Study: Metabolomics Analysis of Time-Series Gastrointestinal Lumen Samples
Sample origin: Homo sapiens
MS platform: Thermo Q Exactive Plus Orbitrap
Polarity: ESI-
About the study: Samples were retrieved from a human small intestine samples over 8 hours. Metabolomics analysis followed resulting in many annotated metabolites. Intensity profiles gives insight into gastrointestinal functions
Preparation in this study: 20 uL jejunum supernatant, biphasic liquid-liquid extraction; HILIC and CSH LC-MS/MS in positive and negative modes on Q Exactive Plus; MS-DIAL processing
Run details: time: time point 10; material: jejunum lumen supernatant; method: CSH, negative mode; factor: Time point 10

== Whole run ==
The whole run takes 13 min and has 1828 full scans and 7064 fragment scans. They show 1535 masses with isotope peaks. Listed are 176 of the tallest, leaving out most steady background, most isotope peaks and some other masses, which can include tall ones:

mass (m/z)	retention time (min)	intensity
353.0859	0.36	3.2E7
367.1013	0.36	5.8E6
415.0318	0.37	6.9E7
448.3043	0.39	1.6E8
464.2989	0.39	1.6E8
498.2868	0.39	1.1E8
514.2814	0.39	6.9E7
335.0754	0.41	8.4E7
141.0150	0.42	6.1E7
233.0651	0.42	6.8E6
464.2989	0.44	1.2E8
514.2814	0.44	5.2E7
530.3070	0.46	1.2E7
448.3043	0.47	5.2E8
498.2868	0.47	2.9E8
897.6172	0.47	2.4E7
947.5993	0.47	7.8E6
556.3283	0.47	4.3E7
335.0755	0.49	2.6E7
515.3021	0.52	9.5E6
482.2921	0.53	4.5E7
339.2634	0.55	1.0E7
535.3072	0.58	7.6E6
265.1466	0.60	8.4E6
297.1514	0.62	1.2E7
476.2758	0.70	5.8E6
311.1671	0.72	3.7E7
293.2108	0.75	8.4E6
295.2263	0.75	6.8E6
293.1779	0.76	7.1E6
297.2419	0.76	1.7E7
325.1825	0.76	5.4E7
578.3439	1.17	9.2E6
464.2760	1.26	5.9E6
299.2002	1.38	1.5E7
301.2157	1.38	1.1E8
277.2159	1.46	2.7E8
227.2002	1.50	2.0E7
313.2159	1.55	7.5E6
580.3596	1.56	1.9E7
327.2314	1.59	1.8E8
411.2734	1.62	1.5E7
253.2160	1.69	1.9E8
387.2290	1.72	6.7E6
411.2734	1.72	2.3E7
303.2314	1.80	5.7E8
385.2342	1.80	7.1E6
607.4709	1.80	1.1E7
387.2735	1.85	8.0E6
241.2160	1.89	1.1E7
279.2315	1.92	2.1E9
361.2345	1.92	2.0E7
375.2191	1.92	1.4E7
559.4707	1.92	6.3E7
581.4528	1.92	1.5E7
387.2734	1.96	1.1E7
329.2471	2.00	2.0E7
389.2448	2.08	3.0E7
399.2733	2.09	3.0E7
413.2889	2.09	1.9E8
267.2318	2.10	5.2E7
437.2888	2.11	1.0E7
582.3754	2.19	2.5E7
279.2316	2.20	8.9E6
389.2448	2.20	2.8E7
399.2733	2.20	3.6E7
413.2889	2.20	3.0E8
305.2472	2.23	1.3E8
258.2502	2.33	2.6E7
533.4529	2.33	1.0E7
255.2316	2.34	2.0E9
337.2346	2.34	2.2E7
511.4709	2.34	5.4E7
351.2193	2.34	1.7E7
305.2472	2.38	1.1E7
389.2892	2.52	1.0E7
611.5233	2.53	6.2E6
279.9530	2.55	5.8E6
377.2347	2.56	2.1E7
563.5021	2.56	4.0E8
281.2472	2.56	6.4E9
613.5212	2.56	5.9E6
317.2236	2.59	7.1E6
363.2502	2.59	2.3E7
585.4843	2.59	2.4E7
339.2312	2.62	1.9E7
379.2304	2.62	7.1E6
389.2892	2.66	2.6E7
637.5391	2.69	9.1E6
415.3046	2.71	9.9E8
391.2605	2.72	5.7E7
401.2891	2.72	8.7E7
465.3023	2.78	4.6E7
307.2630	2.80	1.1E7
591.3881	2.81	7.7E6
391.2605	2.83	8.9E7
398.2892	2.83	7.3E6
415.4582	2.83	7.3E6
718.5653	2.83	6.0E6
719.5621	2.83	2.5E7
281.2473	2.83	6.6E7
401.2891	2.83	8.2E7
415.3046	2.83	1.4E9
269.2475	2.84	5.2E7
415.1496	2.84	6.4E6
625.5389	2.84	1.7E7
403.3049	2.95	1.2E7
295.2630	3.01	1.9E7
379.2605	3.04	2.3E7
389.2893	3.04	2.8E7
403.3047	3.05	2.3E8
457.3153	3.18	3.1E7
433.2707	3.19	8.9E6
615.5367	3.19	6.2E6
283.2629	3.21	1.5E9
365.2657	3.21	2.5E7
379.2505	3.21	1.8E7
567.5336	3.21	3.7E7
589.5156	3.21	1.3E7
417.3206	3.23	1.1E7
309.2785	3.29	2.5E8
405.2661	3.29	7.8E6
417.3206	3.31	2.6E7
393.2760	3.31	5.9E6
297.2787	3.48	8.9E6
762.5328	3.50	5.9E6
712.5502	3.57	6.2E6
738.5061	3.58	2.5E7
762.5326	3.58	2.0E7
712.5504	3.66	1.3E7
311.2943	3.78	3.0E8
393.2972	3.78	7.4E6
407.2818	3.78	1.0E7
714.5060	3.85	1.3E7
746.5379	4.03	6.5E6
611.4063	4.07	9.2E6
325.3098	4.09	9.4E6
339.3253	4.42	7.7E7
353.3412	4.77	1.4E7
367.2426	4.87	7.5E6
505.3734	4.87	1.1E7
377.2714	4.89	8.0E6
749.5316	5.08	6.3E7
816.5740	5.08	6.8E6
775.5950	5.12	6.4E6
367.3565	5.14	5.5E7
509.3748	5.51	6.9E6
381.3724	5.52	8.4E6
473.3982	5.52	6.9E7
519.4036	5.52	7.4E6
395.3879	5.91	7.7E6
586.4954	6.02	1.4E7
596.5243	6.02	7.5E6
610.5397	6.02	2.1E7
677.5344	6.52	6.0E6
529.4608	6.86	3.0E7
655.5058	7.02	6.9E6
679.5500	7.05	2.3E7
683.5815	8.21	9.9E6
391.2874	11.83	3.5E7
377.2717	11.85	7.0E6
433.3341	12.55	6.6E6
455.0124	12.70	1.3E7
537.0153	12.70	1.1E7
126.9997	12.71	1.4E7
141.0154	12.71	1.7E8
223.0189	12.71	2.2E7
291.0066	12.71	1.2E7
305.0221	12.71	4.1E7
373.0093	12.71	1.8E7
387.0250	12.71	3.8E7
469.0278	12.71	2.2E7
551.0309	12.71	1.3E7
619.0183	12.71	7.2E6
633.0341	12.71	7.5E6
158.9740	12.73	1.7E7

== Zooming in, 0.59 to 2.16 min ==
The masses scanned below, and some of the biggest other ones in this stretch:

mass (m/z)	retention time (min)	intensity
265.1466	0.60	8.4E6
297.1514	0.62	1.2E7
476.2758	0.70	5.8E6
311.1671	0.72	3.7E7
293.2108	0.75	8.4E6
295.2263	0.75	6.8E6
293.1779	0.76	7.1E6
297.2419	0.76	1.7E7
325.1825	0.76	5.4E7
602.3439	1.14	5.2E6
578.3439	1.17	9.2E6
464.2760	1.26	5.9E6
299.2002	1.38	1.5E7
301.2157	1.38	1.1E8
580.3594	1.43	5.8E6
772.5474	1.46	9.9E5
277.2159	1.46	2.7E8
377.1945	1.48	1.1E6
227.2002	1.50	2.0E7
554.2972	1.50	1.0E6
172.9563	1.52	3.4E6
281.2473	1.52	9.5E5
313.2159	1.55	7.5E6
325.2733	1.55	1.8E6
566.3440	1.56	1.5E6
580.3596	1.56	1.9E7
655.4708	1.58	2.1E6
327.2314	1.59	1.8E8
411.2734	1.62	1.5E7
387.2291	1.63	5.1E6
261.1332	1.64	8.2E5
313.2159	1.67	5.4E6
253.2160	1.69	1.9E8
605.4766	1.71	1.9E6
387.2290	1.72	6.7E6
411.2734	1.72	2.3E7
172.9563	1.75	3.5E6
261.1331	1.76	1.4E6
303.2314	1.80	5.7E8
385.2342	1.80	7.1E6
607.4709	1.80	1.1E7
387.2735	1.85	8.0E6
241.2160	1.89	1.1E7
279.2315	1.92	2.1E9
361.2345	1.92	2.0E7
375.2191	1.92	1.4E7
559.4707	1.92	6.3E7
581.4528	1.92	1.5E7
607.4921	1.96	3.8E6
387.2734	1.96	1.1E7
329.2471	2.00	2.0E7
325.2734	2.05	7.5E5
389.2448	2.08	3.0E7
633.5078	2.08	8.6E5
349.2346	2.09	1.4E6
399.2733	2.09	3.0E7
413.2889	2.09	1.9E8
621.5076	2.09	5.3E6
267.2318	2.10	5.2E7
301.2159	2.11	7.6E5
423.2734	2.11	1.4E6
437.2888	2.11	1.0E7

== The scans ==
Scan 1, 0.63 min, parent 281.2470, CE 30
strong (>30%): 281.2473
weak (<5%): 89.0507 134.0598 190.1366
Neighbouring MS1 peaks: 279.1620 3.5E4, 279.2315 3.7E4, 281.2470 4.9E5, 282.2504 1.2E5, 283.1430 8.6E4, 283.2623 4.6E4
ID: Ion formula probably C18H33O2-. This scan alone may not settle the call.

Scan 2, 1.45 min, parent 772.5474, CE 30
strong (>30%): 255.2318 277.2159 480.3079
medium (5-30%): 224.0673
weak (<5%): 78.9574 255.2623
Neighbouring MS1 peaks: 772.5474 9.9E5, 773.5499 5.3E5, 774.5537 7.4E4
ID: Ion formula probably C42H79NO9P-. (p = 0.85).
Assigned peaks:
- 480.3079 C23H47NO7P-
- 277.2159 C18H29O2-
- 255.2318 C16H31O2-
- 224.0673 C7H15NO5P-

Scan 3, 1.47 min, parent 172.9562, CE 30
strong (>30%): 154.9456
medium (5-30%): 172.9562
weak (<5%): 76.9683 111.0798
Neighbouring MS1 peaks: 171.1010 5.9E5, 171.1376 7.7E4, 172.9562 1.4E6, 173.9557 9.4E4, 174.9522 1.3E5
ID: Ion formula C7H3Cl2O-; adduct and structure open. May be an in-source fragment. (p = 0.96)

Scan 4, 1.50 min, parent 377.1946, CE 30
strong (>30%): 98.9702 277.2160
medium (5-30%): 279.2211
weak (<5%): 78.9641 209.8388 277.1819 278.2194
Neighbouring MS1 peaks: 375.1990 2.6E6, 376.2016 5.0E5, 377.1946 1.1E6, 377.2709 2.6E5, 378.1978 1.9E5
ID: Unknown.

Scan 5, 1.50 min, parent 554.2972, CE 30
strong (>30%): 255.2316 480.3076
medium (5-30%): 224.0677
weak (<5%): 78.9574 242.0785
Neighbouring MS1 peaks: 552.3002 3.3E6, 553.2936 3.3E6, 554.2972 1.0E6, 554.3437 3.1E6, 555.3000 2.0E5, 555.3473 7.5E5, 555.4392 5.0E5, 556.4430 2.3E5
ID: Candidate ion formulas, none certain: C28H44NO10-, score 0.10. The spectrum may be mixed.

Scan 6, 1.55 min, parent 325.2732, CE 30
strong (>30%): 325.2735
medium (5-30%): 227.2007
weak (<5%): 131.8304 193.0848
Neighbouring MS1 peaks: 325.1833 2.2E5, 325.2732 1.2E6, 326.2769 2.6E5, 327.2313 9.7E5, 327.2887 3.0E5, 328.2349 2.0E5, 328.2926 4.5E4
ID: Likely formula C20H38O3 ([M-H]-, ion C20H37O3-). (p = 0.74).
Assigned peaks:
- 325.2735 precursor
- 227.2007 C14H27O2- (loss of C6H10O)

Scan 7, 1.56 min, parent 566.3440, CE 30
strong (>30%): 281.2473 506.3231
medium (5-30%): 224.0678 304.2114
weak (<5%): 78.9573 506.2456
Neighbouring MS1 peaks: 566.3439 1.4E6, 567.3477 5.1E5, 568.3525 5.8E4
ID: Lipid: LPC 18:1 (C26H52NO7P, [M+HCOO]-).
Assigned peaks:
- 506.3231 C25H49NO7P- (loss of C2H4O2)
- 304.2114 C15H30NO5-
- 281.2473 C18H33O2-
- 224.0678 C7H15NO5P-

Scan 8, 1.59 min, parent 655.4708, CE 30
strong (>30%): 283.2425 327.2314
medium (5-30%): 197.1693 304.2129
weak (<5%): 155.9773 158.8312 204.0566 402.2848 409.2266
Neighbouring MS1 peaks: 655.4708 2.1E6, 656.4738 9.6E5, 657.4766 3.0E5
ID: Ion formula probably C44H63O4-. (p = 0.66).
Assigned peaks:
- 327.2314 C22H31O2-
- 283.2425 C21H31-

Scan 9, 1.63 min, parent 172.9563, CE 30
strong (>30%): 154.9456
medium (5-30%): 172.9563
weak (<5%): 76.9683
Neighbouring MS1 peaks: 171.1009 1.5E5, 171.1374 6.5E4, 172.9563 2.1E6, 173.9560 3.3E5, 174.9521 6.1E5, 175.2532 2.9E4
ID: Ion formula C7H3Cl2O-; adduct and structure open. May be an in-source fragment. (p = 0.97)

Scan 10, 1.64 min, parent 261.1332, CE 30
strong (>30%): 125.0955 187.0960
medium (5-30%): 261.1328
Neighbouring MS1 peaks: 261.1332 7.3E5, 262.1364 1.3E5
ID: Ion formula C12H21O6-; adduct and structure open. (p = 0.91).
Assigned peaks:
- 261.1328 precursor
- 187.0960 C9H15O4- (loss of C3H6O2)

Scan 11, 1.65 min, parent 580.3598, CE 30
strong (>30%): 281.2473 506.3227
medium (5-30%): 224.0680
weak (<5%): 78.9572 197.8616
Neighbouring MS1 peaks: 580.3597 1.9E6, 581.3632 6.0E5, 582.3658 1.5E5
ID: Elutes with scan 7, and the two masses fit one molecule, C26H52NO7P, as [M+HCOO]- there and [M+CH3COO]- here. That would make the ion C28H55NO9P-.
Assigned peaks:
- 506.3227 C25H49NO7P- (loss of C3H6O2)
- 281.2473 C18H33O2-
- 224.0680 C7H15NO5P-

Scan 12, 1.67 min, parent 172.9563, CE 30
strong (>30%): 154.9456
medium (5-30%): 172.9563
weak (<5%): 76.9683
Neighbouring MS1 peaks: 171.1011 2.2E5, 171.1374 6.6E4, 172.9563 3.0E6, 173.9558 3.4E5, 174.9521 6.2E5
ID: Ion formula C7H3Cl2O-; adduct and structure open. May be an in-source fragment. (p = 0.97)

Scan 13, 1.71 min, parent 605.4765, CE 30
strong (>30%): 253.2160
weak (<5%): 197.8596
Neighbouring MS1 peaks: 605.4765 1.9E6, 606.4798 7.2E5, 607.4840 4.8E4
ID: Ion formula probably C37H65O6-. (p = 0.90).
Assigned peaks:
- 253.2160 C16H29O2-

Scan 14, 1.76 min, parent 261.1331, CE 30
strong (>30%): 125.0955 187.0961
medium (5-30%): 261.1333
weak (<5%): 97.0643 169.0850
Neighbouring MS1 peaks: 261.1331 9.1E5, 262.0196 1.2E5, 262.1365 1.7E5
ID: Ion formula probably C12H21O6-. This scan alone may not settle the call. (p = 0.89).
Assigned peaks:
- 261.1333 precursor
- 187.0961 C9H15O4- (loss of C3H6O2)

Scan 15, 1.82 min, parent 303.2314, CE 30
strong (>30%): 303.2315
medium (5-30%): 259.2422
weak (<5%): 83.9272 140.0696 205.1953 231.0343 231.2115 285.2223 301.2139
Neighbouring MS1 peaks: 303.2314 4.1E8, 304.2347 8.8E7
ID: Ion formula C20H31O2-; adduct and structure open. May be an in-source fragment. (p = 1.00).
Assigned peaks:
- 303.2315 precursor
- 259.2422 C19H31- (loss of CO2)
- 231.2115 C17H27- (loss of C3H4O2)
- 205.1953 C15H25- (loss of C5H6O2)

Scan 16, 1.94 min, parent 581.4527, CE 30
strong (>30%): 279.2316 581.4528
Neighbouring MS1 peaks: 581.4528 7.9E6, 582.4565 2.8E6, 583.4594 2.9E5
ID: Ion formula C36H62NaO4-; adduct and structure open. Another ion of the same compound would help confirm this. (p = 0.93).
Assigned peaks:
- 581.4528 precursor
- 279.2316 C18H31O2-

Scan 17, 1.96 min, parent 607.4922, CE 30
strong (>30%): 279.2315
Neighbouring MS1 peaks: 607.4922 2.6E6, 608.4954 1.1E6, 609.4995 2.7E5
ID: Ion formula probably C37H67O6-. This scan alone may not settle the call. (p = 0.83).
Assigned peaks:
- 279.2315 C18H31O2-

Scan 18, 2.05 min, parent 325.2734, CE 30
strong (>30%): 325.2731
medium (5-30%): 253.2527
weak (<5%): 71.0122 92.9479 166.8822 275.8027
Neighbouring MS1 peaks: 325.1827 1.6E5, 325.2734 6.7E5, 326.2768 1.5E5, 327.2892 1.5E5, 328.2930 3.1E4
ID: Ion formula C20H37O3-; adduct and structure open. (p = 0.97).
Assigned peaks:
- 325.2731 precursor
- 253.2527 C17H33O- (loss of C3H4O2)

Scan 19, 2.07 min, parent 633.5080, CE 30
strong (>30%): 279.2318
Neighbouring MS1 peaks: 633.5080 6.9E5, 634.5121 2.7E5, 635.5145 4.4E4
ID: Ion formula probably C39H69O6-.
Assigned peaks:
- 279.2318 C18H31O2-

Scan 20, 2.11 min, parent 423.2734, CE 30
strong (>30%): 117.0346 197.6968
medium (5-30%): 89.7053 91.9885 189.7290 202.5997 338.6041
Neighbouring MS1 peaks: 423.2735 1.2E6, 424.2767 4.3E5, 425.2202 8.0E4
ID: Ion formula probably C22H40NaO6-. Another ion of the same compound would help confirm this. Some main peaks are unassigned, so the spectrum may be mixed.

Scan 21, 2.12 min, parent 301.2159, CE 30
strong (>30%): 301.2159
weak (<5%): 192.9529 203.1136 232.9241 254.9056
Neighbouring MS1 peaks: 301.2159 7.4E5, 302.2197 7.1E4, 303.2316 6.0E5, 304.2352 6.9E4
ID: Ion formula C20H29O2-; adduct and structure open. This scan alone may not settle the call.

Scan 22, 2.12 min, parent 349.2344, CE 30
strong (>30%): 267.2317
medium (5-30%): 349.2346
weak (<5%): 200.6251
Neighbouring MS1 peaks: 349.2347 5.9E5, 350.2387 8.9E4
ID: Ion formula probably C19H34NaO4-. Another ion of the same compound would help confirm this. (p = 0.54).
Assigned peaks:
- 349.2346 precursor
- 267.2317 C17H31O2- (loss of C2H3NaO2)

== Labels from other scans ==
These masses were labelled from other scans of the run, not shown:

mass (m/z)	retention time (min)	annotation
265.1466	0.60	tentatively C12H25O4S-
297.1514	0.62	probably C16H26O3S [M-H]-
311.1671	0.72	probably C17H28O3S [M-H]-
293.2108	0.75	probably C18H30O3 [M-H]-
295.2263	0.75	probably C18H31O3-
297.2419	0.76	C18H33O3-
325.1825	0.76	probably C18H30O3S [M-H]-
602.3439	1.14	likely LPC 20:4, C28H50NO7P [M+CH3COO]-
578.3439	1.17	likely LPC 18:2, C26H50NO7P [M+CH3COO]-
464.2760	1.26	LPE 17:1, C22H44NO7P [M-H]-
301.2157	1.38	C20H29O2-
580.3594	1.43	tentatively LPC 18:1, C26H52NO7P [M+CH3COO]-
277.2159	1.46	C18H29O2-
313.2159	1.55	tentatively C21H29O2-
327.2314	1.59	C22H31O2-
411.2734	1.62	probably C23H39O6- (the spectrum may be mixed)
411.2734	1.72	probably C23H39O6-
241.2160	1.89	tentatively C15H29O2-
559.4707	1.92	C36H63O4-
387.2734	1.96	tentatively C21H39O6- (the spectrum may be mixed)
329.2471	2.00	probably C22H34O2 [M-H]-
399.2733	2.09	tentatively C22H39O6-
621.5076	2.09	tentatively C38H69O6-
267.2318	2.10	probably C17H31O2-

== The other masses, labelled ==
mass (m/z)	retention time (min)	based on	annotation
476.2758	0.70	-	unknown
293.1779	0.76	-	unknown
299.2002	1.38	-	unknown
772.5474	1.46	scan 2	tentatively C42H79NO9P-
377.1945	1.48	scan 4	unknown
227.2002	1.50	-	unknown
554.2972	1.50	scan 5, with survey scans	probably an isotope peak of 551.2969
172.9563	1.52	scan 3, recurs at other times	probably C7H3Cl2O- (perhaps background, or a peak's tail)
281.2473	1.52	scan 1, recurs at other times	tentatively C18H33O2- (perhaps background, or a peak's tail)
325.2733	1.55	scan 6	probably C20H38O3 [M-H]-
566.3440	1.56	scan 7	LPC 18:1, C26H52NO7P [M+HCOO]-
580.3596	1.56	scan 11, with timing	probably [M+CH3COO]- of the molecule that gives 566.3440 (LPC 18:1)
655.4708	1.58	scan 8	tentatively C44H63O4-
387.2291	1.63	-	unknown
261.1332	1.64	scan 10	C12H21O6-
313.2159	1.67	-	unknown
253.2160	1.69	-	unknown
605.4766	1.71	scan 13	tentatively C37H65O6-
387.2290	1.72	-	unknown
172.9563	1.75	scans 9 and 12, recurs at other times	probably C7H3Cl2O- (perhaps background, or a peak's tail)
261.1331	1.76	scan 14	tentatively C12H21O6-
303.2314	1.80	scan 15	C20H31O2-, which with 385.2342 and 607.4709 fits [M-H]- of C20H32O2
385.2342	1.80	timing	probably [M-H+CH3COONa]- of the molecule that gives 303.2314 (C20H32O2)
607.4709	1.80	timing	probably [2M-H]- of the molecule that gives 303.2314 (C20H32O2)
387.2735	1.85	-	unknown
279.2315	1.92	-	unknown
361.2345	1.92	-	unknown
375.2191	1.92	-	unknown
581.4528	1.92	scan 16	probably C36H62NaO4-
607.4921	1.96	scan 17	tentatively C37H67O6-
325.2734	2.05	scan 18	C20H37O3-
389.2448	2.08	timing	probably [M+Cl]- of the molecule that gives 399.2733 (tentatively C21H38O4)
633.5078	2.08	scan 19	tentatively C39H69O6-
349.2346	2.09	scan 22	tentatively C19H34NaO4-
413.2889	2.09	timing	probably [M+CH3COO]- of the molecule that gives 399.2733 (tentatively C21H38O4)
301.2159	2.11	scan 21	probably C20H29O2-
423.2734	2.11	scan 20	tentatively C22H40NaO6- (the spectrum may be mixed)
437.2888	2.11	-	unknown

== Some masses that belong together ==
- At 1.56 min, 2 masses probably come from one molecule, LPC 18:1 (C26H52NO7P): 566.3440 [M+HCOO]- and 580.3596 [M+CH3COO]-.
- At 1.80 min, 3 masses probably come from one molecule, C20H32O2: 303.2314 [M-H]-, 385.2342 [M-H+CH3COONa]- and 607.4709 [2M-H]-.
- At 2.09 min, 3 masses probably come from one molecule, C21H38O4: 399.2733 [M+HCOO]-, 413.2889 [M+CH3COO]- and 389.2448 [M+Cl]-.